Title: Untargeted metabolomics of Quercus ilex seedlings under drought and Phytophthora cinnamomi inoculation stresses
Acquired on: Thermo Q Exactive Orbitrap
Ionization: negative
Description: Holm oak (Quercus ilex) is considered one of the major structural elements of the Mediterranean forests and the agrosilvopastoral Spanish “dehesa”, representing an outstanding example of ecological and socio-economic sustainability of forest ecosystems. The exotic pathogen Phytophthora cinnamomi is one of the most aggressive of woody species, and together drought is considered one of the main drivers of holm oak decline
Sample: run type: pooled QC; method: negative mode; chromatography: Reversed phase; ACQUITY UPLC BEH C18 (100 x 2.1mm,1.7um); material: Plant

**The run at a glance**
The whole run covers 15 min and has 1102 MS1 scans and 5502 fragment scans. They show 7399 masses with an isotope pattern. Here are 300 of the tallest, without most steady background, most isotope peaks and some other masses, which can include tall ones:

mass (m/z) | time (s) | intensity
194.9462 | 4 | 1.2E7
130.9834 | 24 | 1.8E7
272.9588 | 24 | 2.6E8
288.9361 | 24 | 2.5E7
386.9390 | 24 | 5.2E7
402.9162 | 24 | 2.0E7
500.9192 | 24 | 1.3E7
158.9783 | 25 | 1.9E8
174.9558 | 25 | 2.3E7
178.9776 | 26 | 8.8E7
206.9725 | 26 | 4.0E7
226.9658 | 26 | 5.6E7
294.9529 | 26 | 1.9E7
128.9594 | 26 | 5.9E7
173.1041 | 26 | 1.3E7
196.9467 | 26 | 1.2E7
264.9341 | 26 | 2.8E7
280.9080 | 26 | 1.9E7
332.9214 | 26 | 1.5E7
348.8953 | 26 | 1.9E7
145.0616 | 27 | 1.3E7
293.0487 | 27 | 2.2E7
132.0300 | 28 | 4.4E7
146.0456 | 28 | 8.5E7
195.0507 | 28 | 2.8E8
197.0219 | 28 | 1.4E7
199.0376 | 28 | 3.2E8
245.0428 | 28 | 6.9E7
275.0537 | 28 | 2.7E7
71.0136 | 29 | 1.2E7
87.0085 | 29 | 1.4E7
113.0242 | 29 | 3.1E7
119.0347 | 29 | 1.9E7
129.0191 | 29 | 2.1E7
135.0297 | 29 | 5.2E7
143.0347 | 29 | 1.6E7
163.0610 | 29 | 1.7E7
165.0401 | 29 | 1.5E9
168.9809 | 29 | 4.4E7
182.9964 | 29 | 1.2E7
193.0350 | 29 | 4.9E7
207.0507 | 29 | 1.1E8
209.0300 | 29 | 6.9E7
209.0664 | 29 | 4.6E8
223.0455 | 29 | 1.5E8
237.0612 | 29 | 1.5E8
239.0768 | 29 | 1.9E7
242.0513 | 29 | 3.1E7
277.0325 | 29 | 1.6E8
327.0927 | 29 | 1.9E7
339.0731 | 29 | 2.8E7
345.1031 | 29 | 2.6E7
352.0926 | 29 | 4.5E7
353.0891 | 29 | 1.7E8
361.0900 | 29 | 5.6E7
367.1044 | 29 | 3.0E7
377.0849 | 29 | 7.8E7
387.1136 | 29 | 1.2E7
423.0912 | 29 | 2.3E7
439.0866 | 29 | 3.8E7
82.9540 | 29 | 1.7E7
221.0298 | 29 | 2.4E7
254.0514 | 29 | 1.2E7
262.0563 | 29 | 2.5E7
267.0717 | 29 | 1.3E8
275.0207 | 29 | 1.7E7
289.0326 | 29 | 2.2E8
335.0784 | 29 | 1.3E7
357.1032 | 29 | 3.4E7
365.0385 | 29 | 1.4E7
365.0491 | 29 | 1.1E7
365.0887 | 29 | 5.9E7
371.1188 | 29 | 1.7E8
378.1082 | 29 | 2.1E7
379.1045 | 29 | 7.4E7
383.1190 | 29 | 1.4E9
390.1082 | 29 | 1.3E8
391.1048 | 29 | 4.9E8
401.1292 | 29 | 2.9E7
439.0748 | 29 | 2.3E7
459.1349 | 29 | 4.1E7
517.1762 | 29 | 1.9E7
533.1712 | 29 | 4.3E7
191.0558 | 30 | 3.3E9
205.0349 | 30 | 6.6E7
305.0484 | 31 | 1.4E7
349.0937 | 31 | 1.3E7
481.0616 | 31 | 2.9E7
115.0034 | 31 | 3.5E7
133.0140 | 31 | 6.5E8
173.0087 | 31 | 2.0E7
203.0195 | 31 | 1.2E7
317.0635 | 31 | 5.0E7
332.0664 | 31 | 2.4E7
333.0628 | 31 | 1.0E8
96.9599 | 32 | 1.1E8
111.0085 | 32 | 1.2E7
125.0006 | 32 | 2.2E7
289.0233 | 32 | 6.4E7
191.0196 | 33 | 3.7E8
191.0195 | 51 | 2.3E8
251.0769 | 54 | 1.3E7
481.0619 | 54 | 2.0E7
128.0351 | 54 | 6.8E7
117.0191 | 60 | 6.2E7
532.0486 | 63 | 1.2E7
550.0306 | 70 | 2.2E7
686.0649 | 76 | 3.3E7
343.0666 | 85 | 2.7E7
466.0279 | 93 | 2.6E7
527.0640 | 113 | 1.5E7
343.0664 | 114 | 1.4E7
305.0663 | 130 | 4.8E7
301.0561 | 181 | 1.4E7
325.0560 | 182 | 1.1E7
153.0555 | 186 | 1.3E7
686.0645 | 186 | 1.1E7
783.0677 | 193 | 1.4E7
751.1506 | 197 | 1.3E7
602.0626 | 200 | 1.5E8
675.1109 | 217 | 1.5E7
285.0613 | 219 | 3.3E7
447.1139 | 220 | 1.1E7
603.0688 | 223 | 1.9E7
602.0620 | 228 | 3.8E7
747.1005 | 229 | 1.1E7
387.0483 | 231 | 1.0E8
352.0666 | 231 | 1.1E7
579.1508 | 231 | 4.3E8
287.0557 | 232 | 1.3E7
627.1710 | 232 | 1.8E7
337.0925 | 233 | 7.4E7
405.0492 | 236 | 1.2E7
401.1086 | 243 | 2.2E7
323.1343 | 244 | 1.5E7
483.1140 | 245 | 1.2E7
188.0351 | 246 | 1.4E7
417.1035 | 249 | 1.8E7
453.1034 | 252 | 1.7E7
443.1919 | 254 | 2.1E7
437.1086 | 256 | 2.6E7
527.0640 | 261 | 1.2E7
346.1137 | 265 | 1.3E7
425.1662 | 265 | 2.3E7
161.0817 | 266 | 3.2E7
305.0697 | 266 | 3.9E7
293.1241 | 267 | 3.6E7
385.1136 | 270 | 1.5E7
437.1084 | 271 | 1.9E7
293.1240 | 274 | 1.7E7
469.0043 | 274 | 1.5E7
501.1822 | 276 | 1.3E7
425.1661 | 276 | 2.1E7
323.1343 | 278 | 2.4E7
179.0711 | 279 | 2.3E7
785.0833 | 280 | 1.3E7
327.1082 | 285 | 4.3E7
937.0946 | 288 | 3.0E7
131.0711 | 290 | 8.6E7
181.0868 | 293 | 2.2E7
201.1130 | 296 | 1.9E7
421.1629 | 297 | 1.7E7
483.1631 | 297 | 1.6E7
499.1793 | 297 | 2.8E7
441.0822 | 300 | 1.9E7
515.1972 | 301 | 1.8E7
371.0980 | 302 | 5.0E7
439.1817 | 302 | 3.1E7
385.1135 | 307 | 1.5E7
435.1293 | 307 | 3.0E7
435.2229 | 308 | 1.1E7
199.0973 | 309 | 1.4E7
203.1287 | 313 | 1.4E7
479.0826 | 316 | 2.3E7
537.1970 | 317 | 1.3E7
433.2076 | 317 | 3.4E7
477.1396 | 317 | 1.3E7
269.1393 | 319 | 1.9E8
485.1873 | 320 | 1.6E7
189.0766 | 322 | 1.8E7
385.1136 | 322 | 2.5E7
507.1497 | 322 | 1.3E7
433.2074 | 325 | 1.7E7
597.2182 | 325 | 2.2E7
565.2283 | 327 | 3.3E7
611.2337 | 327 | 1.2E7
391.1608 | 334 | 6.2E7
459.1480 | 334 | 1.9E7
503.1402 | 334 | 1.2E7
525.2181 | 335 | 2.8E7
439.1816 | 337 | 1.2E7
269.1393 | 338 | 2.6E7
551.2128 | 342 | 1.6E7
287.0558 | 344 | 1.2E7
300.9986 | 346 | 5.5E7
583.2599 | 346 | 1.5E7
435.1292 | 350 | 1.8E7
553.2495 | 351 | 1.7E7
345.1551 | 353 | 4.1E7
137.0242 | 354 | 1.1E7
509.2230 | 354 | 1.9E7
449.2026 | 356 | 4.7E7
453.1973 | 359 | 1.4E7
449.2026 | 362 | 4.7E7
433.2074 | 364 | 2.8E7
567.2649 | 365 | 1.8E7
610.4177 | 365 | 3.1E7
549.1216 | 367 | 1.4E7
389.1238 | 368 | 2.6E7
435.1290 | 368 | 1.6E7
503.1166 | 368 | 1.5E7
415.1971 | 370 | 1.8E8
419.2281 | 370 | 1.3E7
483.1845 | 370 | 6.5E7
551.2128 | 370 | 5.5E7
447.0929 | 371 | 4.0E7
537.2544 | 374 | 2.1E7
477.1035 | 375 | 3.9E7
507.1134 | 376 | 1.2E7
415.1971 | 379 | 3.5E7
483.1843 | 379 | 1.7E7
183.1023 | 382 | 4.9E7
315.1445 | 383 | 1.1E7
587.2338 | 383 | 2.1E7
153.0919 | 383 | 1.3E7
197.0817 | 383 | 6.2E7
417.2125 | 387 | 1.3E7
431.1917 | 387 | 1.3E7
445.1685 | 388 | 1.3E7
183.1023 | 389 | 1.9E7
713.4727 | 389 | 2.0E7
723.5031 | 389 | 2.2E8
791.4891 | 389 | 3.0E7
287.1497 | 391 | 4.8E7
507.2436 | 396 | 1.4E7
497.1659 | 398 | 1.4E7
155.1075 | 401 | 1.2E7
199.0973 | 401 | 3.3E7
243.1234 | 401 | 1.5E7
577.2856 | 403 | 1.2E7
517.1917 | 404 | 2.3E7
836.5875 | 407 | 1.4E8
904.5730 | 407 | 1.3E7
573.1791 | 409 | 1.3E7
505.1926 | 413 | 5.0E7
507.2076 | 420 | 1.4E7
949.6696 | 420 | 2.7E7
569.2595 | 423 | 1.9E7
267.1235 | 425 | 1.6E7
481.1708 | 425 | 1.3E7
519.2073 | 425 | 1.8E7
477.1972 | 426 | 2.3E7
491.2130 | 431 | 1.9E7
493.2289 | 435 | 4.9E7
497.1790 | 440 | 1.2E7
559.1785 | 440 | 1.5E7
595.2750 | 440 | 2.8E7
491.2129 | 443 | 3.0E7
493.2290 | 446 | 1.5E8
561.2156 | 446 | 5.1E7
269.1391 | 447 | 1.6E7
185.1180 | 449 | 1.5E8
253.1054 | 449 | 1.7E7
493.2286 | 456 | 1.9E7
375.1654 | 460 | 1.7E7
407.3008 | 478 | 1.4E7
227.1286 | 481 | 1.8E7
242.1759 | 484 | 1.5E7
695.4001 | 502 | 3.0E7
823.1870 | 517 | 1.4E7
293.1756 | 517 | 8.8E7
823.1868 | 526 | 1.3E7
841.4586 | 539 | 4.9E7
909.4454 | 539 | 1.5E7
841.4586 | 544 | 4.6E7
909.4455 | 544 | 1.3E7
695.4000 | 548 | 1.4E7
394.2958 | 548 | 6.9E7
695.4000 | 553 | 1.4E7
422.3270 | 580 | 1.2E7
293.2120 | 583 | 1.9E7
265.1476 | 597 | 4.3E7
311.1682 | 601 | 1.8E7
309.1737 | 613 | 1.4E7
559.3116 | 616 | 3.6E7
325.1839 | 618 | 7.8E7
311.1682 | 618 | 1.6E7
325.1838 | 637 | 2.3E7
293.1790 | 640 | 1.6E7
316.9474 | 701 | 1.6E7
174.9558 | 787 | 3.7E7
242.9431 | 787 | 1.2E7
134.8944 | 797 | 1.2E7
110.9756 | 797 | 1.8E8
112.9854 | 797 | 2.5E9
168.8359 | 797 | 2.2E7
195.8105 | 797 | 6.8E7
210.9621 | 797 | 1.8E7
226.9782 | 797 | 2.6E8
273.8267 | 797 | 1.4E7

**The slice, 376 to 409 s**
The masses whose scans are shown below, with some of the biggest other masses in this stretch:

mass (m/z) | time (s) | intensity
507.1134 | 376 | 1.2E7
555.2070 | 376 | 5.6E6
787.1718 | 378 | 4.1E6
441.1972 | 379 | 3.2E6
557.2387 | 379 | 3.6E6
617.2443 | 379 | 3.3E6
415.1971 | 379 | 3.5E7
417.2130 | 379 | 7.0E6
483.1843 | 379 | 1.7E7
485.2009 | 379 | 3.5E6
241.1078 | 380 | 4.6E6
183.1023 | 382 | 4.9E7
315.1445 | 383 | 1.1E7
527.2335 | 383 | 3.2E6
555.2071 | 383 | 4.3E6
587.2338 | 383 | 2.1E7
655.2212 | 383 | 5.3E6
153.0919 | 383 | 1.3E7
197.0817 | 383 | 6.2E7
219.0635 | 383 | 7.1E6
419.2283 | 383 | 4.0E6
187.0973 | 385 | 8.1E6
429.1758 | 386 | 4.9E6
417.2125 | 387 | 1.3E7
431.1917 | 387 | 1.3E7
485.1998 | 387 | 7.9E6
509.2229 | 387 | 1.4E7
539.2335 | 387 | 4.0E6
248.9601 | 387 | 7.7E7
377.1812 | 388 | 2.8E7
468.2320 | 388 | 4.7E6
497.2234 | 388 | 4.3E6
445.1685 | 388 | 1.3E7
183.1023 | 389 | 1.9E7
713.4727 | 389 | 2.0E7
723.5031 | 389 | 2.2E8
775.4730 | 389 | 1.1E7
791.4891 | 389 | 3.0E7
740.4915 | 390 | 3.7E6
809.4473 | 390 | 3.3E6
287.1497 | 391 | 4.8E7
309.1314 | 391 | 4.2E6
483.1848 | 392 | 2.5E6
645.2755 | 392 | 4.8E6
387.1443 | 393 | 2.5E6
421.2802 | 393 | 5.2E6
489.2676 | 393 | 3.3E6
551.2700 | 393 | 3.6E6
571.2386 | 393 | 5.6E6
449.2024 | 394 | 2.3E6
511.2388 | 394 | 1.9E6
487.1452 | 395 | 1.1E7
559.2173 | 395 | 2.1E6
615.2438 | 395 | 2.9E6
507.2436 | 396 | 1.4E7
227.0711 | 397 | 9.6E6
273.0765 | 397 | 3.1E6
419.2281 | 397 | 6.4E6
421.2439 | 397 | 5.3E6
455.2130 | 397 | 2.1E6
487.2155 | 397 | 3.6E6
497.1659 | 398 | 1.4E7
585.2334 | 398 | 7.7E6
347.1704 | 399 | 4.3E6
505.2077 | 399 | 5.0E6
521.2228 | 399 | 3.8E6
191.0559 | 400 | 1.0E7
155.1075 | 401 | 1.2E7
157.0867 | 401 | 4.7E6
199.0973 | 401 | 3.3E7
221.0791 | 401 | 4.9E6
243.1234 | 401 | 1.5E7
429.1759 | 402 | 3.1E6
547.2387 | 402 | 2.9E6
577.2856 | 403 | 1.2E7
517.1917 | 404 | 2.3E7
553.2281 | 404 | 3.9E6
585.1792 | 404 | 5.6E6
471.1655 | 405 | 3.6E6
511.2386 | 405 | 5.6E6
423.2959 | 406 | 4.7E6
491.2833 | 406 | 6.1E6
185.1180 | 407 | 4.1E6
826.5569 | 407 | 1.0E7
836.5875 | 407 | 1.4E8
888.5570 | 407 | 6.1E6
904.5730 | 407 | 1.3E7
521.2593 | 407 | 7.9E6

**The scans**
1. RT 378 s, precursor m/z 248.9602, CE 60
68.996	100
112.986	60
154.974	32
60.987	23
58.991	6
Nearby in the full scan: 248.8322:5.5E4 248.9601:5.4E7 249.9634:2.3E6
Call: Ion formula C4F6NaO4-; adduct and structure open. Another ion of the same compound would help confirm this. (p = 0.96).
Peak assignments: 68.996 = CF3- (C3F3NaO4 lost); 112.986 = C2F3O2- (C2F3NaO2 lost); 154.974 = C2F4NaO2- (C2F2O2 lost)

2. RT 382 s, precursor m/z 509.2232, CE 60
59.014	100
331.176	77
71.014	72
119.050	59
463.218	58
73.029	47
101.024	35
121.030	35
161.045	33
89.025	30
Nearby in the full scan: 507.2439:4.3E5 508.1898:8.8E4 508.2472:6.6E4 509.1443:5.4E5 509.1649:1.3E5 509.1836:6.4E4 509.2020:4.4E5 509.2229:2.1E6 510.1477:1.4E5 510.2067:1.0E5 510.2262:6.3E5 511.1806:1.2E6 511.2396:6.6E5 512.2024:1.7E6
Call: Ion formula C22H37O13-; adduct and structure open. (p = 1.00).
Peak assignments: 59.014 = C2H3O2-; 71.014 = C3H3O2-; 73.029 = C3H5O2-; 89.025 = C3H5O3-; 101.024 = C4H5O3-; 119.050 = C8H7O-; 121.030 = C7H5O2-; 161.045 = C6H9O5-; 331.176 = C16H27O7- (C6H10O6 lost); 463.218 = C21H35O11- (CH2O2 lost)

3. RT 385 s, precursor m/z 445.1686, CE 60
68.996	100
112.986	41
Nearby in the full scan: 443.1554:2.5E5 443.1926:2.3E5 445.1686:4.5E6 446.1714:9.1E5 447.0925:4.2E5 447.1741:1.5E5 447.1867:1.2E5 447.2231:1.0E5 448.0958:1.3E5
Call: Best ion formula, uncertain: C18H30NaO11-. Another ion of the same compound would help confirm this. (p = 0.88).
Peak assignments: 68.996 = CH2NaO2-; 112.986 = C2H2NaO4-

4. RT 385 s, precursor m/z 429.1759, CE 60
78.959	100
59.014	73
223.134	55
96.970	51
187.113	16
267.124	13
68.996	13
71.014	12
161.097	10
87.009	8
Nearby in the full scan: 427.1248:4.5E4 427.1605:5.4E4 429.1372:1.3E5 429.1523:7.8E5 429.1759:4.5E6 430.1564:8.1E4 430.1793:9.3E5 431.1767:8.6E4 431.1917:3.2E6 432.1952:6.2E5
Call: Likely formula C20H30O10 ([M-H]-, ion C20H29O10-). (p = 0.86).
Peak assignments: 59.014 = C2H3O2-; 71.014 = C3H3O2-; 87.009 = C3H3O3-; 161.097 = C11H13O-; 187.113 = C13H15O-; 223.134 = C13H19O3-; 267.124 = C14H19O5- (C6H10O5 lost)

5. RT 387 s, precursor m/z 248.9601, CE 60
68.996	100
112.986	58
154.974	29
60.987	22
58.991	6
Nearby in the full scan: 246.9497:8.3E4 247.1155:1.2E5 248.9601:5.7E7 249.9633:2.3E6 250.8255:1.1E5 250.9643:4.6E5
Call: Ion formula C4F6NaO4-; adduct and structure open. Another ion of the same compound would help confirm this. (p = 0.96).
Peak assignments: 68.996 = CF3- (C3F3NaO4 lost); 112.986 = C2F3O2- (C2F3NaO2 lost); 154.974 = C2F4NaO2- (C2F2O2 lost)

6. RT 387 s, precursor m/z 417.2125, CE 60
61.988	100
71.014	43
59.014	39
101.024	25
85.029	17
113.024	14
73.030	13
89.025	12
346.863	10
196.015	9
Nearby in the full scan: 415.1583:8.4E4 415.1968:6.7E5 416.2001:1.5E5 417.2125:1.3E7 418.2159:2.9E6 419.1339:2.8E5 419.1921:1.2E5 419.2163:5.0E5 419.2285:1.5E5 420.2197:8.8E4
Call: Ion formula C20H33O9-; adduct and structure open. (p = 0.98).
Peak assignments: 59.014 = C2H3O2-; 71.014 = C3H3O2-; 73.030 = C3H5O2-; 85.029 = C4H5O2-; 89.025 = C3H5O3-; 101.024 = C4H5O3-; 113.024 = C5H5O3-

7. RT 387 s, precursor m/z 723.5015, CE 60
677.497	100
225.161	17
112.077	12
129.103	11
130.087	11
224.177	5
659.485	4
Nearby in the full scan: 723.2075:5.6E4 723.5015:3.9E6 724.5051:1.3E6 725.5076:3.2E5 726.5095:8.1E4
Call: Best ion formula, uncertain: C37H67N6O8-. (p = 0.73).
Peak assignments: 112.077 = C6H10NO-; 129.103 = C6H13N2O-; 130.087 = C6H12NO2-; 224.177 = C12H22N3O-; 225.161 = C12H21N2O2-; 659.485 = C36H63N6O5- (CH2O2 + H2O lost); 677.497 = C36H65N6O6- (CH2O2 lost)

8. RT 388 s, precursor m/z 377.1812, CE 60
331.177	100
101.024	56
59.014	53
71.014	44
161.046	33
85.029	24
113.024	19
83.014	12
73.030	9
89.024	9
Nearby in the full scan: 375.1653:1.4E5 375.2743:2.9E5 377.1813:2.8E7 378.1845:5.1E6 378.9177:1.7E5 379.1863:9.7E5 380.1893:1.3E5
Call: Ion formula C17H29O9-; adduct and structure open. (p = 1.00). Class: Prenol lipids.
Peak assignments: 59.014 = C2H3O2-; 71.014 = C3H3O2-; 73.030 = C3H5O2-; 83.014 = C4H3O2-; 85.029 = C4H5O2-; 89.024 = C3H5O3-; 101.024 = C4H5O3-; 113.024 = C5H5O3-; 161.046 = C6H9O5-; 331.177 = C16H27O7- (CH2O2 lost)

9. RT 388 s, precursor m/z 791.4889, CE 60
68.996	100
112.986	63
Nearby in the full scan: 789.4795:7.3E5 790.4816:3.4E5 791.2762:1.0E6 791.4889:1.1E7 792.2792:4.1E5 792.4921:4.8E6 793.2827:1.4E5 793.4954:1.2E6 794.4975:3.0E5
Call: Elutes with scan 7, and the two masses fit one molecule, C36H66N6O6, as [M+HCOO]- there and [M+HCOO+HCOONa]- here. So this ion is probably C38H68N6NaO10-.
Peak assignments: 68.996 = CH2NaO2-; 112.986 = C2H2NaO4-

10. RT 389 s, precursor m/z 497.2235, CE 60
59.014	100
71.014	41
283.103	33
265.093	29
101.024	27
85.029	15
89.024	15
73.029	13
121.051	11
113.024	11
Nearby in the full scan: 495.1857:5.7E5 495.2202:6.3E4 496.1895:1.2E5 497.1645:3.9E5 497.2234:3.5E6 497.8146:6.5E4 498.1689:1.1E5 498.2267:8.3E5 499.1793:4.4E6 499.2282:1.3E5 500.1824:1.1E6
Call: Likely formula C20H36O11 ([M+HCOO]-, ion C21H37O13-). (p = 0.82).
Peak assignments: 59.014 = C2H3O2-; 71.014 = C3H3O2-; 73.029 = C3H5O2-; 85.029 = C4H5O2-; 89.024 = C3H5O3-; 101.024 = C4H5O3-; 113.024 = C5H5O3-; 121.051 = C4H9O4-; 265.093 = C10H17O8-; 283.103 = C10H19O9-

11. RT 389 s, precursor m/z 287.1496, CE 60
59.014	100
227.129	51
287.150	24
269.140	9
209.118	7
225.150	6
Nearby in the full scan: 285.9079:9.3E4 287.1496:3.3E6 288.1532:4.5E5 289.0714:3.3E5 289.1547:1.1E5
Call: Ion formula C14H23O6-; adduct and structure open. (p = 1.00).
Peak assignments: 59.014 = C2H3O2-; 209.118 = C12H17O3- (C2H6O3 lost); 225.150 = C13H21O3- (CH2O3 lost); 227.129 = C12H19O4- (C2H4O2 lost); 269.140 = C14H21O5- (H2O lost); 287.150 = C14H23O6- (precursor)

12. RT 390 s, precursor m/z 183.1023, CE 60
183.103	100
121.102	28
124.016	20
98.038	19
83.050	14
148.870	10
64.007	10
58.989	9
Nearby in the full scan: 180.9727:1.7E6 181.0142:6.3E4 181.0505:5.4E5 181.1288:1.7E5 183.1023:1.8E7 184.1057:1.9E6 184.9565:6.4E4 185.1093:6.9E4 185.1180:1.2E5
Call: Ion formula C10H15O3-; adduct and structure open. (p = 0.93).
Peak assignments: 83.050 = C5H7O- (C5H8O2 lost); 121.102 = C9H13- (CH2O3 lost); 183.103 = C10H15O3- (precursor)

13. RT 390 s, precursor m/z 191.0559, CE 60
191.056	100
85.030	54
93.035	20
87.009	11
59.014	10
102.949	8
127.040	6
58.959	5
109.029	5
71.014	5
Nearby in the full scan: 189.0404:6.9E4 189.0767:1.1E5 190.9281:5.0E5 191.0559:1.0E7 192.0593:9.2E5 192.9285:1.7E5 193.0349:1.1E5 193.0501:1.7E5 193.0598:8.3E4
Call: Quinic acid, C7H12O6, [M-H]-, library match (level 2). SMILES O=C(O)C1(O)CC(O)C(O)C(O)C1.
Peak assignments: 59.014 = C2H3O2- acetate or sugar cross-ring ion; 71.014 = C3H3O2- (C4H8O4 lost); 85.030 = C4H5O2- (C3H6O4 lost); 87.009 = C3H3O3- (C4H8O3 lost); 93.035 = C6H5O-; 109.029 = C6H5O2-; 127.040 = C6H7O3- (CH2O2 + H2O lost); 191.056 = C7H11O6- (precursor)

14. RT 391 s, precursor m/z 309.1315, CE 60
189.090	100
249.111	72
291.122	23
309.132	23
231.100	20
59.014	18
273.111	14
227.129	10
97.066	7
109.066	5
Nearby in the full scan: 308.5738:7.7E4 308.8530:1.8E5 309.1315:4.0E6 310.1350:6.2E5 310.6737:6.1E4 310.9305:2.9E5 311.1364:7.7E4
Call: Likely formula C14H24O6 ([M+Na-2H]-, ion C14H22NaO6-). Another ion of the same compound would help confirm this. (p = 0.92).
Peak assignments: 59.014 = C2H3O2-; 97.066 = C6H9O-; 109.066 = C7H9O-; 189.090 = C10H14NaO2- (C4H8O4 lost); 227.129 = C12H19O4- (C2H3NaO2 lost); 231.100 = C12H16NaO3- (C2H6O3 lost); 249.111 = C12H18NaO4- (C2H4O2 lost); 291.122 = C14H20NaO5- (H2O lost); 309.132 = C14H22NaO6- (precursor)

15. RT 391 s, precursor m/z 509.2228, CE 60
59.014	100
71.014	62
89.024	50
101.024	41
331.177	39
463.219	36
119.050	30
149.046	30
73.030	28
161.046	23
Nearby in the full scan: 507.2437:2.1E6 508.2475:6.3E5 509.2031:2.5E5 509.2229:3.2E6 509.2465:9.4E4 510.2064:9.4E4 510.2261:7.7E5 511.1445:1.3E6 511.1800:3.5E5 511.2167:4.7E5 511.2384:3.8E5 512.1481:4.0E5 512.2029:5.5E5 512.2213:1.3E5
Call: Ion formula C22H37O13-; adduct and structure open. (p = 1.00).
Peak assignments: 59.014 = C2H3O2-; 71.014 = C3H3O2-; 73.030 = C3H5O2-; 89.024 = C3H5O3-; 101.024 = C4H5O3-; 119.050 = C8H7O-; 149.046 = C5H9O5-; 161.046 = C6H9O5-; 463.219 = C21H35O11- (CH2O2 lost)

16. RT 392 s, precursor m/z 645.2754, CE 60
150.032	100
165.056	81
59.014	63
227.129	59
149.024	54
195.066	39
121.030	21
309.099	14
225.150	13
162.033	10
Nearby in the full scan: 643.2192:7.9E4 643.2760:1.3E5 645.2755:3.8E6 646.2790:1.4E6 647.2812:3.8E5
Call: Likely formula C30H46O15 ([M-H]-, ion C30H45O15-). (p = 0.93).
Peak assignments: 59.014 = C2H3O2-; 121.030 = C7H5O2-; 149.024 = C8H5O3-; 150.032 = C8H6O3-•; 165.056 = C9H9O3-; 195.066 = C10H11O4-; 225.150 = C13H21O3-; 227.129 = C12H19O4-

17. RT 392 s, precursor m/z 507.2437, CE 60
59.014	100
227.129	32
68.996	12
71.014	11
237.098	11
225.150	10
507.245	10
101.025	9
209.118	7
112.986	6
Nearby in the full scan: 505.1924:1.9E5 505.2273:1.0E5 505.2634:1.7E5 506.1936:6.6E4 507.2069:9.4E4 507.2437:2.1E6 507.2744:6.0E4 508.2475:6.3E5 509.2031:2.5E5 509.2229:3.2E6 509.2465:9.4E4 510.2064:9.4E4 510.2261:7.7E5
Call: Ion formula C23H39O12-; adduct and structure open. (p = 0.98).
Peak assignments: 59.014 = C2H3O2-; 71.014 = C3H3O2-; 101.025 = C4H5O3-; 209.118 = C12H17O3-; 225.150 = C13H21O3-; 227.129 = C12H19O4-; 237.098 = C9H17O7-; 507.245 = C23H39O12- (precursor)

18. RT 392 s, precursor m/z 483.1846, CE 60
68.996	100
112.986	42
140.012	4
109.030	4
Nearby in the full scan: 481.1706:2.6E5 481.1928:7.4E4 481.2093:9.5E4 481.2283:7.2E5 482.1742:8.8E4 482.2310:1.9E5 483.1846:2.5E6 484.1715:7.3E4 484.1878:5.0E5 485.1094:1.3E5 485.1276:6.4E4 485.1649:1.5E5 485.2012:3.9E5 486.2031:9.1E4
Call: Best ion formula, uncertain: C21H32NaO11-. Another ion of the same compound would help confirm this. (p = 0.77).
Peak assignments: 68.996 = CH2NaO2-; 109.030 = C6H5O2-; 112.986 = C2H2NaO4-

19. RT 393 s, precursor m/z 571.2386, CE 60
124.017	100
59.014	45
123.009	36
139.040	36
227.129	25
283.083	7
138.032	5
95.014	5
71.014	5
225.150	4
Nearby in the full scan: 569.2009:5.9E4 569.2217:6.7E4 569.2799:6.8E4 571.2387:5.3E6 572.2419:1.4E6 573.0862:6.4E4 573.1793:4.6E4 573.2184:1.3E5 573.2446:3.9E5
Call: Likely formula C27H40O13 ([M-H]-, ion C27H39O13-). (p = 0.98).
Peak assignments: 59.014 = C2H3O2-; 71.014 = C3H3O2-; 95.014 = C5H3O2-; 124.017 = C6H4O3-•; 139.040 = C7H7O3-; 225.150 = C13H21O3-; 227.129 = C12H19O4-; 283.083 = C13H15O7-

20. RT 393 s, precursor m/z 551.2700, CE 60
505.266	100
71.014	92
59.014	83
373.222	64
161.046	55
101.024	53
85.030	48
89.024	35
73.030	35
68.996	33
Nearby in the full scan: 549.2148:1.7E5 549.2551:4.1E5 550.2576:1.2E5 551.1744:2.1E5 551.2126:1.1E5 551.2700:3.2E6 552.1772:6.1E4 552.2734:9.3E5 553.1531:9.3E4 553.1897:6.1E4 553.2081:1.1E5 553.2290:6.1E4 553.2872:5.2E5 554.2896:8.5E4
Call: Ion formula C25H43O13-; adduct and structure open. (p = 1.00).
Peak assignments: 59.014 = C2H3O2-; 71.014 = C3H3O2-; 73.030 = C3H5O2-; 85.030 = C4H5O2-; 89.024 = C3H5O3-; 101.024 = C4H5O3-; 161.046 = C6H9O5-; 373.222 = C19H33O7- (C6H10O6 lost); 505.266 = C24H41O11- (CH2O2 lost)

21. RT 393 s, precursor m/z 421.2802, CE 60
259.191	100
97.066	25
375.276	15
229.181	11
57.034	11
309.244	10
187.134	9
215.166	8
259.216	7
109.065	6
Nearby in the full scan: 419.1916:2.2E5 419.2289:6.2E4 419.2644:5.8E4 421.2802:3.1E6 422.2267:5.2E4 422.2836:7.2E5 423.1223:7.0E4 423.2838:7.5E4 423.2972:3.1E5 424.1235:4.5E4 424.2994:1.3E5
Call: Ion formula C21H41O8-; adduct and structure open. (p = 0.99). Class: Prenol lipids.
Peak assignments: 57.034 = C3H5O-; 97.066 = C6H9O-; 109.065 = C7H9O-; 187.134 = C10H19O3-; 215.166 = C12H23O3-; 229.181 = C13H25O3- (C8H16O5 lost); 259.191 = C14H27O4- (C7H14O4 lost); 309.244 = C19H33O3-; 375.276 = C20H39O6- (CH2O2 lost)

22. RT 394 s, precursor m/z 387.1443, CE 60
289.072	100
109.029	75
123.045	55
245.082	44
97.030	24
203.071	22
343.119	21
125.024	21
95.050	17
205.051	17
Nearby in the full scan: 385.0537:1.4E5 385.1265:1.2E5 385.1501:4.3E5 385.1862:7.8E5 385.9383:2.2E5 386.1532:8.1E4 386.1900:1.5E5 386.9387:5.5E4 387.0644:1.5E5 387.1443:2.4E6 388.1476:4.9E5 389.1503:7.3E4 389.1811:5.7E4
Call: Likely formula C21H24O7 ([M-H]-, ion C21H23O7-). (p = 0.97). Class: Flavonoids.
Peak assignments: 95.050 = C6H7O-; 97.030 = C5H5O2-; 109.029 = C6H5O2-; 123.045 = C7H7O2-; 125.024 = C6H5O3-; 203.071 = C12H11O3- (C9H12O4 lost); 205.051 = C11H9O4- (C10H14O3 lost); 245.082 = C14H13O4- (C7H10O3 lost); 289.072 = C15H13O6- (C6H10O lost); 343.119 = C19H19O6- (C2H4O lost)

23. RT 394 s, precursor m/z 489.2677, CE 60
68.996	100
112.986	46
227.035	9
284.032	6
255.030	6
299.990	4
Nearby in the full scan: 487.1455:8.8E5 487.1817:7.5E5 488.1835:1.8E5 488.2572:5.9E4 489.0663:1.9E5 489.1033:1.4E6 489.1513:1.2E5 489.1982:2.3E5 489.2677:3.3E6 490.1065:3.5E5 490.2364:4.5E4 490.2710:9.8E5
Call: Best ion formula, uncertain: C22H42NaO10-. Another ion of the same compound would help confirm this. (p = 0.57).
Peak assignments: 68.996 = CH2NaO2-; 112.986 = C2H2NaO4-

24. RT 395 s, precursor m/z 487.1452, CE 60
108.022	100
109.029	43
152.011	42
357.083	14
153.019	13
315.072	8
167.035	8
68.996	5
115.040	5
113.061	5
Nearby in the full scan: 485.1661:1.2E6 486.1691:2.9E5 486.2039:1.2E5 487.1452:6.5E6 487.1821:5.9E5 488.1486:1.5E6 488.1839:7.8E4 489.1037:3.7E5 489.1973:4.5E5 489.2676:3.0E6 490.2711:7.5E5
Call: Likely formula C21H28O13 ([M-H]-, ion C21H27O13-). (p = 0.97).
Peak assignments: 108.022 = C6H4O2-•; 109.029 = C6H5O2-; 113.061 = C6H9O2-; 115.040 = C5H7O3-; 152.011 = C7H4O4-•; 153.019 = C7H5O4-; 167.035 = C8H7O4-; 315.072 = C13H15O9- (C8H12O4 lost); 357.083 = C15H17O10- (C6H10O3 lost)

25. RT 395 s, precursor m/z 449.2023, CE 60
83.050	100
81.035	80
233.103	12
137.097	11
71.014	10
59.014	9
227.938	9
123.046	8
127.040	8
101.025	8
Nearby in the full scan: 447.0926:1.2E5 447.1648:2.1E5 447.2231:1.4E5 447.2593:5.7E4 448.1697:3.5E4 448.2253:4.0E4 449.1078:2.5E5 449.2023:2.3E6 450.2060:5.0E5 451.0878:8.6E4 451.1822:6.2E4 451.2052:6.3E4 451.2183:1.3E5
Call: Ion formula C20H33O11-; adduct and structure open. (p = 0.93). Class: Carboxylic acids and derivatives.
Peak assignments: 59.014 = C2H3O2-; 71.014 = C3H3O2-; 81.035 = C5H5O-; 83.050 = C5H7O-; 101.025 = C4H5O3-; 123.046 = C7H7O2-; 127.040 = C6H7O3-; 137.097 = C9H13O-; 233.103 = C10H17O6-

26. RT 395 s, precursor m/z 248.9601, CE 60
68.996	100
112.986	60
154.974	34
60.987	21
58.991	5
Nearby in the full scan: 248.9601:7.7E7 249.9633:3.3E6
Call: Ion formula C4F6NaO4-; adduct and structure open. Another ion of the same compound would help confirm this. (p = 0.96).
Peak assignments: 68.996 = CF3- (C3F3NaO4 lost); 112.986 = C2F3O2- (C2F3NaO2 lost); 154.974 = C2F4NaO2- (C2F2O2 lost)

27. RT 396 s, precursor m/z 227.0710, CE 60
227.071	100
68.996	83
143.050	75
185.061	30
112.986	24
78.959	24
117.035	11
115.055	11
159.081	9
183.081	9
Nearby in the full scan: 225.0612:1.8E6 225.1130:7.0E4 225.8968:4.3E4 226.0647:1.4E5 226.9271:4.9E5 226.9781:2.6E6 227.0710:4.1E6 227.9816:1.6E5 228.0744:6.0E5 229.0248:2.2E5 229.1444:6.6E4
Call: Likely formula C14H12O3 ([M-H]-, ion C14H11O3-). (p = 1.00).
Peak assignments: 115.055 = C9H7- (C5H4O3 lost); 117.035 = C8H5O- (C6H6O2 lost); 143.050 = C10H7O- (C4H4O2 lost); 183.081 = C13H11O- (CO2 lost); 185.061 = C12H9O2- (C2H2O lost); 227.071 = C14H11O3- (precursor)
Possible structures for C14H12O3 [M-H]- (probability): Resveratrol, Oc1ccc(C=Cc2cc(O)cc(O)c2)cc1: 0.20; none of these: 0.80

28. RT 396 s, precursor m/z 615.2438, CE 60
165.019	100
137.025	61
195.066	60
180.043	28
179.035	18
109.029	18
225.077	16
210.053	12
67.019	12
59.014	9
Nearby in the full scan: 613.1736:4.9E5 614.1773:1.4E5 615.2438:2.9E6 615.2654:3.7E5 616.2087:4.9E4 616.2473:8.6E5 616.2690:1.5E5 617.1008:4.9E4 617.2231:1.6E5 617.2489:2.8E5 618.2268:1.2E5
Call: Likely formula C32H40O12 ([M-H]-, ion C32H39O12-). (p = 0.97).
Peak assignments: 59.014 = C2H3O2-; 67.019 = C4H3O-; 109.029 = C6H5O2-; 137.025 = C7H5O3-; 165.019 = C8H5O4-; 179.035 = C9H7O4-; 180.043 = C9H8O4-•; 195.066 = C10H11O4-; 210.053 = C10H10O5-•; 225.077 = C11H13O5-
Possible structures for C32H40O12 [M-H]- (probability): COc1cc(C(O)C(CO)Oc2c(OC)cc(C3Oc4c(OC)cc(CCCO)cc4C3CO)cc2OC)cc(OC)c1O (in silico): 0.14; none of these: 0.86

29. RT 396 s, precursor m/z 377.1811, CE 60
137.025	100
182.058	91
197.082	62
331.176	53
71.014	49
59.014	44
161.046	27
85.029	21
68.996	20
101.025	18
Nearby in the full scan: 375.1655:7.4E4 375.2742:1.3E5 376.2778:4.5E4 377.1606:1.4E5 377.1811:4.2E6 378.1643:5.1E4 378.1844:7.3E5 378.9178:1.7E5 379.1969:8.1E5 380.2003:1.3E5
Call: Ion formula C17H29O9-; adduct and structure open. (p = 0.99).
Peak assignments: 59.014 = C2H3O2-; 71.014 = C3H3O2-; 85.029 = C4H5O2-; 101.025 = C4H5O3-; 137.025 = C7H5O3-; 161.046 = C6H9O5-; 182.058 = C9H10O4-•; 197.082 = C10H13O4- (C7H16O5 lost); 331.176 = C16H27O7- (CH2O2 lost)

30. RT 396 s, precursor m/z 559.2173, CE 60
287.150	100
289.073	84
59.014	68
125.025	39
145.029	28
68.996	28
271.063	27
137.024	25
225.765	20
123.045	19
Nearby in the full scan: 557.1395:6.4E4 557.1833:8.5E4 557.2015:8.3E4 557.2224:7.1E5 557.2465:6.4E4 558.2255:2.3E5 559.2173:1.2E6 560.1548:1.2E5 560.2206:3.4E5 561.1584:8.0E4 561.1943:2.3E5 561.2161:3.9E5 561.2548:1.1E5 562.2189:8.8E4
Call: Ion formula C29H35O11-; adduct and structure open. (p = 0.98).
Peak assignments: 59.014 = C2H3O2-; 123.045 = C7H7O2-; 125.025 = C6H5O3-; 137.024 = C7H5O3-; 145.029 = C9H5O2-; 287.150 = C14H23O6-

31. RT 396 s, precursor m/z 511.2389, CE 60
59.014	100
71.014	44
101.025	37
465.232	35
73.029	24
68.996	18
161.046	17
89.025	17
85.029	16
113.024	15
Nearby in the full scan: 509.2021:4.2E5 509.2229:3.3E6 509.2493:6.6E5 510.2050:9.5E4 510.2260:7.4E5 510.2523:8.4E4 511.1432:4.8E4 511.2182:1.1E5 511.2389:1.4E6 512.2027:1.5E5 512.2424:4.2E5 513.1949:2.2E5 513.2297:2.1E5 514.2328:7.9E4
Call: Ion formula C22H39O13-; adduct and structure open. (p = 1.00).
Peak assignments: 59.014 = C2H3O2-; 71.014 = C3H3O2-; 73.029 = C3H5O2-; 85.029 = C4H5O2-; 89.025 = C3H5O3-; 101.025 = C4H5O3-; 113.024 = C5H5O3-; 161.046 = C6H9O5-

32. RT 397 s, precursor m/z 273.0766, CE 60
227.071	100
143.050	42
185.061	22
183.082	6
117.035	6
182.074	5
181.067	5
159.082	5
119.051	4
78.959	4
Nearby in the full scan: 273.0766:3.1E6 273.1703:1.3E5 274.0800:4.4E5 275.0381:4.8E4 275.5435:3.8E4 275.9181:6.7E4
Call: Appears at about the same time as scan 27, and the two masses fit one molecule, C14H12O3, as [M-H]- there and [M+HCOO]- here. That would make the ion C15H13O5-.
Peak assignments: 117.035 = C8H5O- (C7H8O4 lost); 119.051 = C8H7O- (C7H6O4 lost); 143.050 = C10H7O- (C5H6O4 lost); 159.082 = C11H11O- (C4H2O4 lost); 181.067 = C13H9O- (C2H4O4 lost); 183.082 = C13H11O- (C2H2O4 lost); 185.061 = C12H9O2- (C3H4O3 lost); 227.071 = C14H11O3- (CH2O2 lost)

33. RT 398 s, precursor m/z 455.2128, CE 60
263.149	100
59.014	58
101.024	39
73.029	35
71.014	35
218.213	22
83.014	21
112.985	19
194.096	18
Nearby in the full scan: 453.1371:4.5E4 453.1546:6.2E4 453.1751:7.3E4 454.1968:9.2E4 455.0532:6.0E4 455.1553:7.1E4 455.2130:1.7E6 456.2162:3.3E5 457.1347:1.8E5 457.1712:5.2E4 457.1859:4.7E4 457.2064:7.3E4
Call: Likely formula C18H34O10 ([M+HCOO]-, ion C19H35O12-). (p = 0.96). Class: Fatty Acyls.
Peak assignments: 59.014 = C2H3O2-; 71.014 = C3H3O2-; 73.029 = C3H5O2-; 83.014 = C4H3O2-; 101.024 = C4H5O3-; 194.096 = C11H14O3-•; 263.149 = C12H23O6- (C7H12O6 lost)
Possible structures for C18H34O10 [M+HCOO]- (probability): CCCCCCOC1OC(COC2OC(C)C(O)C(O)C2O)C(O)C(O)C1O (in silico): 0.07; CC(C)CCCOC1OC(COC2OC(C)C(O)C(O)C2O)C(O)C(O)C1O (in silico): 0.06; none of these: 0.87

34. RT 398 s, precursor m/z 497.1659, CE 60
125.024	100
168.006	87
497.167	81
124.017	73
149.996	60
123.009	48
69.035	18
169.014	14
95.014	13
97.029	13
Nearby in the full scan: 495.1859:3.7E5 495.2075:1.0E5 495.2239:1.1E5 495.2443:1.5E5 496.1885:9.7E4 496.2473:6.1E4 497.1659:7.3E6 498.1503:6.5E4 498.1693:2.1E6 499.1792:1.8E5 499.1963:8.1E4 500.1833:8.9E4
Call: Level 3: C23H30O12 | [M-H]- | cypellocarpin A or isomer | OC1C(COC(=O)C2=CCC(C(C)(C)O)CC2)OC(Oc2cc(C(=O)O)cc(O)c2O)C(O)C1O Ambiguous: Eucalmaidin B (CC(C)(O)C1CC=C(C(=O)OCC2OC(Oc3c(O)cc(C(=O)O)cc3O)C(O)C(O)C2O)CC1) fits too. Class: Tannins.
Peak assignments: 69.035 = C4H5O-; 95.014 = C5H3O2-; 97.029 = C5H5O2-; 124.017 = C6H4O3-•; 125.024 = C6H5O3-; 168.006 = C7H4O5-•; 169.014 = C7H5O5-; 497.167 = C23H29O12- (precursor)

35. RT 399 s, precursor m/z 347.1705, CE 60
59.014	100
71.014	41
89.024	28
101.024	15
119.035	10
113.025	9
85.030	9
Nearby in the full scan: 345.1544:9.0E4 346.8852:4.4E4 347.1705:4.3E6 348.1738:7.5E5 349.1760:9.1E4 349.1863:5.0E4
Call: Likely formula C16H28O8 ([M-H]-, ion C16H27O8-). (p = 0.96).
Peak assignments: 59.014 = C2H3O2-; 71.014 = C3H3O2-; 85.030 = C4H5O2-; 89.024 = C3H5O3-; 101.024 = C4H5O3-; 113.025 = C5H5O3-; 119.035 = C4H7O4-

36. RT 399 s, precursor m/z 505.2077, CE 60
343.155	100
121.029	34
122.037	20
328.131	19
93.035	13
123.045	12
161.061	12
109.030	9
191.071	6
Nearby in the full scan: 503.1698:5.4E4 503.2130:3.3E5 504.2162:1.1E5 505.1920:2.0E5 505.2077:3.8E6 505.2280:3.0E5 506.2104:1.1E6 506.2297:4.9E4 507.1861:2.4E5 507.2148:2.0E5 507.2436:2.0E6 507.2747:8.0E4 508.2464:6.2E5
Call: Likely formula C26H34O10 ([M-H]-, ion C26H33O10-). (p = 0.96).
Peak assignments: 93.035 = C6H5O-; 109.030 = C6H5O2-; 121.029 = C7H5O2-; 122.037 = C7H6O2-•; 123.045 = C7H7O2-; 161.061 = C10H9O2-; 191.071 = C11H11O3-; 328.131 = C19H20O5-•; 343.155 = C20H23O5- (C6H10O5 lost)
Possible structures for C26H34O10 [M-H]- (probability): COc1cc(CC2COCC2Cc2ccc(OC3OC(CO)C(O)C(O)C3O)c(OC)c2)ccc1O (in silico): 0.13; none of these: 0.87

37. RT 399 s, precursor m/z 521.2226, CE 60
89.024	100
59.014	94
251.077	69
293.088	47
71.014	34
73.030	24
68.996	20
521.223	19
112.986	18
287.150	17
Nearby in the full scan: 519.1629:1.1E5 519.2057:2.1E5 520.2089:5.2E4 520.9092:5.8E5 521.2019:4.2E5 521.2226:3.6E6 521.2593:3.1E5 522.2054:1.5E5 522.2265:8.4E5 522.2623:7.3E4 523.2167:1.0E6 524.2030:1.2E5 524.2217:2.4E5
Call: Ion formula C23H37O13-; adduct and structure open. (p = 0.93).
Peak assignments: 59.014 = C2H3O2-; 71.014 = C3H3O2-; 73.030 = C3H5O2-; 89.024 = C3H5O3-; 251.077 = C9H15O8-; 287.150 = C14H23O6-; 293.088 = C11H17O9-; 521.223 = C23H37O13- (precursor)

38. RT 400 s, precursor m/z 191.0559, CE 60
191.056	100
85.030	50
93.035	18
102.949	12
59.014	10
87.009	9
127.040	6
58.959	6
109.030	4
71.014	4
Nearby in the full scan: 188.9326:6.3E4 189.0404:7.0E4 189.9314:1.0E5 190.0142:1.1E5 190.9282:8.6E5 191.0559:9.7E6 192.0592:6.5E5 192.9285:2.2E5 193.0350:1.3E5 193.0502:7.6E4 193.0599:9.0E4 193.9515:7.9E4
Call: Neutral formula C7H12O6 ([M-H]-); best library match Quinic acid, SMILES O=C(O)C1(O)CC(O)C(O)C(O)C1.
Peak assignments: 59.014 = C2H3O2- acetate or sugar cross-ring ion; 71.014 = C3H3O2- (C4H8O4 lost); 85.030 = C4H5O2- (C3H6O4 lost); 87.009 = C3H3O3- (C4H8O3 lost); 93.035 = C6H5O-; 109.030 = C6H5O2-; 127.040 = C6H7O3- (CH2O2 + H2O lost); 191.056 = C7H11O6- (precursor)

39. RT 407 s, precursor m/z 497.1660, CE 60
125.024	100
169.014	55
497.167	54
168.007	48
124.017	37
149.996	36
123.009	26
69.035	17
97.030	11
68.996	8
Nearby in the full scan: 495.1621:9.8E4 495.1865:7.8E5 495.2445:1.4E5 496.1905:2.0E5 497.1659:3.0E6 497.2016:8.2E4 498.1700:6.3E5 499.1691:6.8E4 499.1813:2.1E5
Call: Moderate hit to cypellocarpin A, CC(C)(O)C1CC=C(C(=O)OCC2OC(Oc3cc(C(=O)O)cc(O)c3O)C(O)C(O)C2O)CC1; C23H30O12 as [M-H]-. The formula is firmer than the structure.
Peak assignments: 69.035 = C4H5O-; 97.030 = C5H5O2-; 124.017 = C6H4O3-•; 125.024 = C6H5O3-; 168.007 = C7H4O5-•; 169.014 = C7H5O5-; 497.167 = C23H29O12- (precursor)

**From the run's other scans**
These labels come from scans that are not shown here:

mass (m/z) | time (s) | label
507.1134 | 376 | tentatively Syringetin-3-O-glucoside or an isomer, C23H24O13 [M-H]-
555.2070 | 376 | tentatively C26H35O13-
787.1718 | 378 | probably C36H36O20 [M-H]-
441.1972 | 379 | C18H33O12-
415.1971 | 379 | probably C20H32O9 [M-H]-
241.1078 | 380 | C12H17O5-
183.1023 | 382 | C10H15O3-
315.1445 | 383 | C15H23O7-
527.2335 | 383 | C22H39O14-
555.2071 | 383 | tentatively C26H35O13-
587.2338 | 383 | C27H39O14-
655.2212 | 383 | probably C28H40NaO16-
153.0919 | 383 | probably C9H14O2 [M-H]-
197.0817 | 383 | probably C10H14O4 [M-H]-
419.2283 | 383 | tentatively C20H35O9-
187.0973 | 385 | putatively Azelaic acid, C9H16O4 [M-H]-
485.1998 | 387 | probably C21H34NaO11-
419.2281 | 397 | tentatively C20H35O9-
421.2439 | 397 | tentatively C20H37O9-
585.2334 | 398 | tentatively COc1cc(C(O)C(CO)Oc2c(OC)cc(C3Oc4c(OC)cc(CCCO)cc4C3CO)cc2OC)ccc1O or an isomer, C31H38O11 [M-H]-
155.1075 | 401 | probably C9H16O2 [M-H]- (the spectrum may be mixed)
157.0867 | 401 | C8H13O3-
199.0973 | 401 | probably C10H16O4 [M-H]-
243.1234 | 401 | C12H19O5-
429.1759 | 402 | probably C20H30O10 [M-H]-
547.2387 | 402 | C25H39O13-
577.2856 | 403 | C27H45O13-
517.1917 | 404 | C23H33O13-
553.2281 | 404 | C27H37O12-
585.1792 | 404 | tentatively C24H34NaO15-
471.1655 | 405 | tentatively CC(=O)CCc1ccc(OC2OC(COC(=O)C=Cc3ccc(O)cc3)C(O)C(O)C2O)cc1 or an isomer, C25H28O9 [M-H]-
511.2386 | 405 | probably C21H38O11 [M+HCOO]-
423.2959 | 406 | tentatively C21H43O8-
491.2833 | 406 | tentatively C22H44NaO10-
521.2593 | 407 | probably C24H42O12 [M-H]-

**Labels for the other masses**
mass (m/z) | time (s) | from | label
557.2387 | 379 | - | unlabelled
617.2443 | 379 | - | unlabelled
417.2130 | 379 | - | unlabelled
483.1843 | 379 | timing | probably [M-H+HCOONa]- of the molecule that gives 415.1971 (C20H32O9)
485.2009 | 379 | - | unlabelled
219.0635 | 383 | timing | probably [M+Na-2H]- of the molecule that gives 197.0817 (C10H14O4)
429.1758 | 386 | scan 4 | probably C20H30O10 [M-H]-
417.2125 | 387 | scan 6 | C20H33O9-
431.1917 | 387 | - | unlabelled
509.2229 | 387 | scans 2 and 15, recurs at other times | C22H37O13- (perhaps background, or a peak's tail)
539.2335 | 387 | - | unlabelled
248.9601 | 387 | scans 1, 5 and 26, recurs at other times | probably C4F6NaO4- (perhaps background, or a peak's tail)
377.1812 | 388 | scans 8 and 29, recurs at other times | C17H29O9- (perhaps background, or a peak's tail)
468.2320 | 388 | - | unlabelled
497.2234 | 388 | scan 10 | probably C20H36O11 [M+HCOO]-
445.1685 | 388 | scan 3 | tentatively C18H30NaO11-
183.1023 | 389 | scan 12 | C10H15O3-
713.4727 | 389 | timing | probably [M+Cl]- of the molecule that gives 723.5031 (tentatively C36H66N6O6)
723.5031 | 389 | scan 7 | tentatively C37H67N6O8-, which with 713.4727, 740.4915 and 791.4891 fits [M+HCOO]- of C36H66N6O6
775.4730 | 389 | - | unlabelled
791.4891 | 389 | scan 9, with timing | probably [M+HCOO+HCOONa]- of the molecule that gives 723.5031 (tentatively C36H66N6O6)
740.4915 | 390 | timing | probably [M+NO3]- of the molecule that gives 723.5031 (tentatively C36H66N6O6)
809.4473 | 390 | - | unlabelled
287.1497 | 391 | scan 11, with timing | probably [M-H]- of the molecule that gives 309.1314 (C14H24O6)
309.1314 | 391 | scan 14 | probably C14H24O6 [M+Na-2H]-
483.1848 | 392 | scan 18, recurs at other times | tentatively C21H32NaO11- (perhaps background, or a peak's tail)
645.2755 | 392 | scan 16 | probably C30H46O15 [M-H]-
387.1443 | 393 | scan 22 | probably C21H24O7 [M-H]-
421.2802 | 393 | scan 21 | C21H41O8-
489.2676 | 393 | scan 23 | tentatively C22H42NaO10-
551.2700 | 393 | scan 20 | C25H43O13-
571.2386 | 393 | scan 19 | probably C27H40O13 [M-H]-
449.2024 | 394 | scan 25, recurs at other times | C20H33O11- (perhaps background, or a peak's tail)
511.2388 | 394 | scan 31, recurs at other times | C22H39O13- (perhaps background, or a peak's tail)
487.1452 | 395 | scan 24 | probably C21H28O13 [M-H]-
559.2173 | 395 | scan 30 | C29H35O11-
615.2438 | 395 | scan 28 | probably C32H40O12 [M-H]-
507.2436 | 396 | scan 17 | C23H39O12-
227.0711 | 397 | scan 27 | probably C14H12O3 [M-H]-
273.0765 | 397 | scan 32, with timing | probably [M+HCOO]- of the molecule that gives 227.0711 (C14H12O3)
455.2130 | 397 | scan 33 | probably C18H34O10 [M+HCOO]-
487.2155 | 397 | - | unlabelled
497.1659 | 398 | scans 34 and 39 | tentatively cypellocarpin A or an isomer, C23H30O12 [M-H]-
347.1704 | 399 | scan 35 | probably C16H28O8 [M-H]-
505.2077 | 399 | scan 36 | probably C26H34O10 [M-H]-
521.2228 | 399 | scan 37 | C23H37O13-
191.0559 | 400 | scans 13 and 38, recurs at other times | putatively Quinic acid, C7H12O6 [M-H]- (perhaps background, or a peak's tail)
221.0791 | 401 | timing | probably [M+Na-2H]- of the molecule that gives 199.0973 (C10H16O4)
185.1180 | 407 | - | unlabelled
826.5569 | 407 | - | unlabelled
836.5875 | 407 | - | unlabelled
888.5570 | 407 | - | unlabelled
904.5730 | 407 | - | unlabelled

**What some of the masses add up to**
- At 379 s, 2 masses probably come from one molecule, C20H32O9: 415.1971 [M-H]- and 483.1843 [M-H+HCOONa]-.
- At 383 s, 2 masses probably come from one molecule, C10H14O4: 197.0817 [M-H]- and 219.0635 [M+Na-2H]-.
- At 389 s, 4 masses probably come from one molecule, C36H66N6O6: 723.5031 [M+HCOO]-, 713.4727 [M+Cl]-, 740.4915 [M+NO3]- and 791.4891 [M+HCOO+HCOONa]-.
- At 391 s, 2 masses probably come from one molecule, C14H24O6: 309.1314 [M+Na-2H]- and 287.1497 [M-H]-.
- At 397 s, 2 masses probably come from one molecule, C14H12O3: 227.0711 [M-H]- and 273.0765 [M+HCOO]-.
- At 401 s, 2 masses probably come from one molecule, C10H16O4: 199.0973 [M-H]- and 221.0791 [M+Na-2H]-.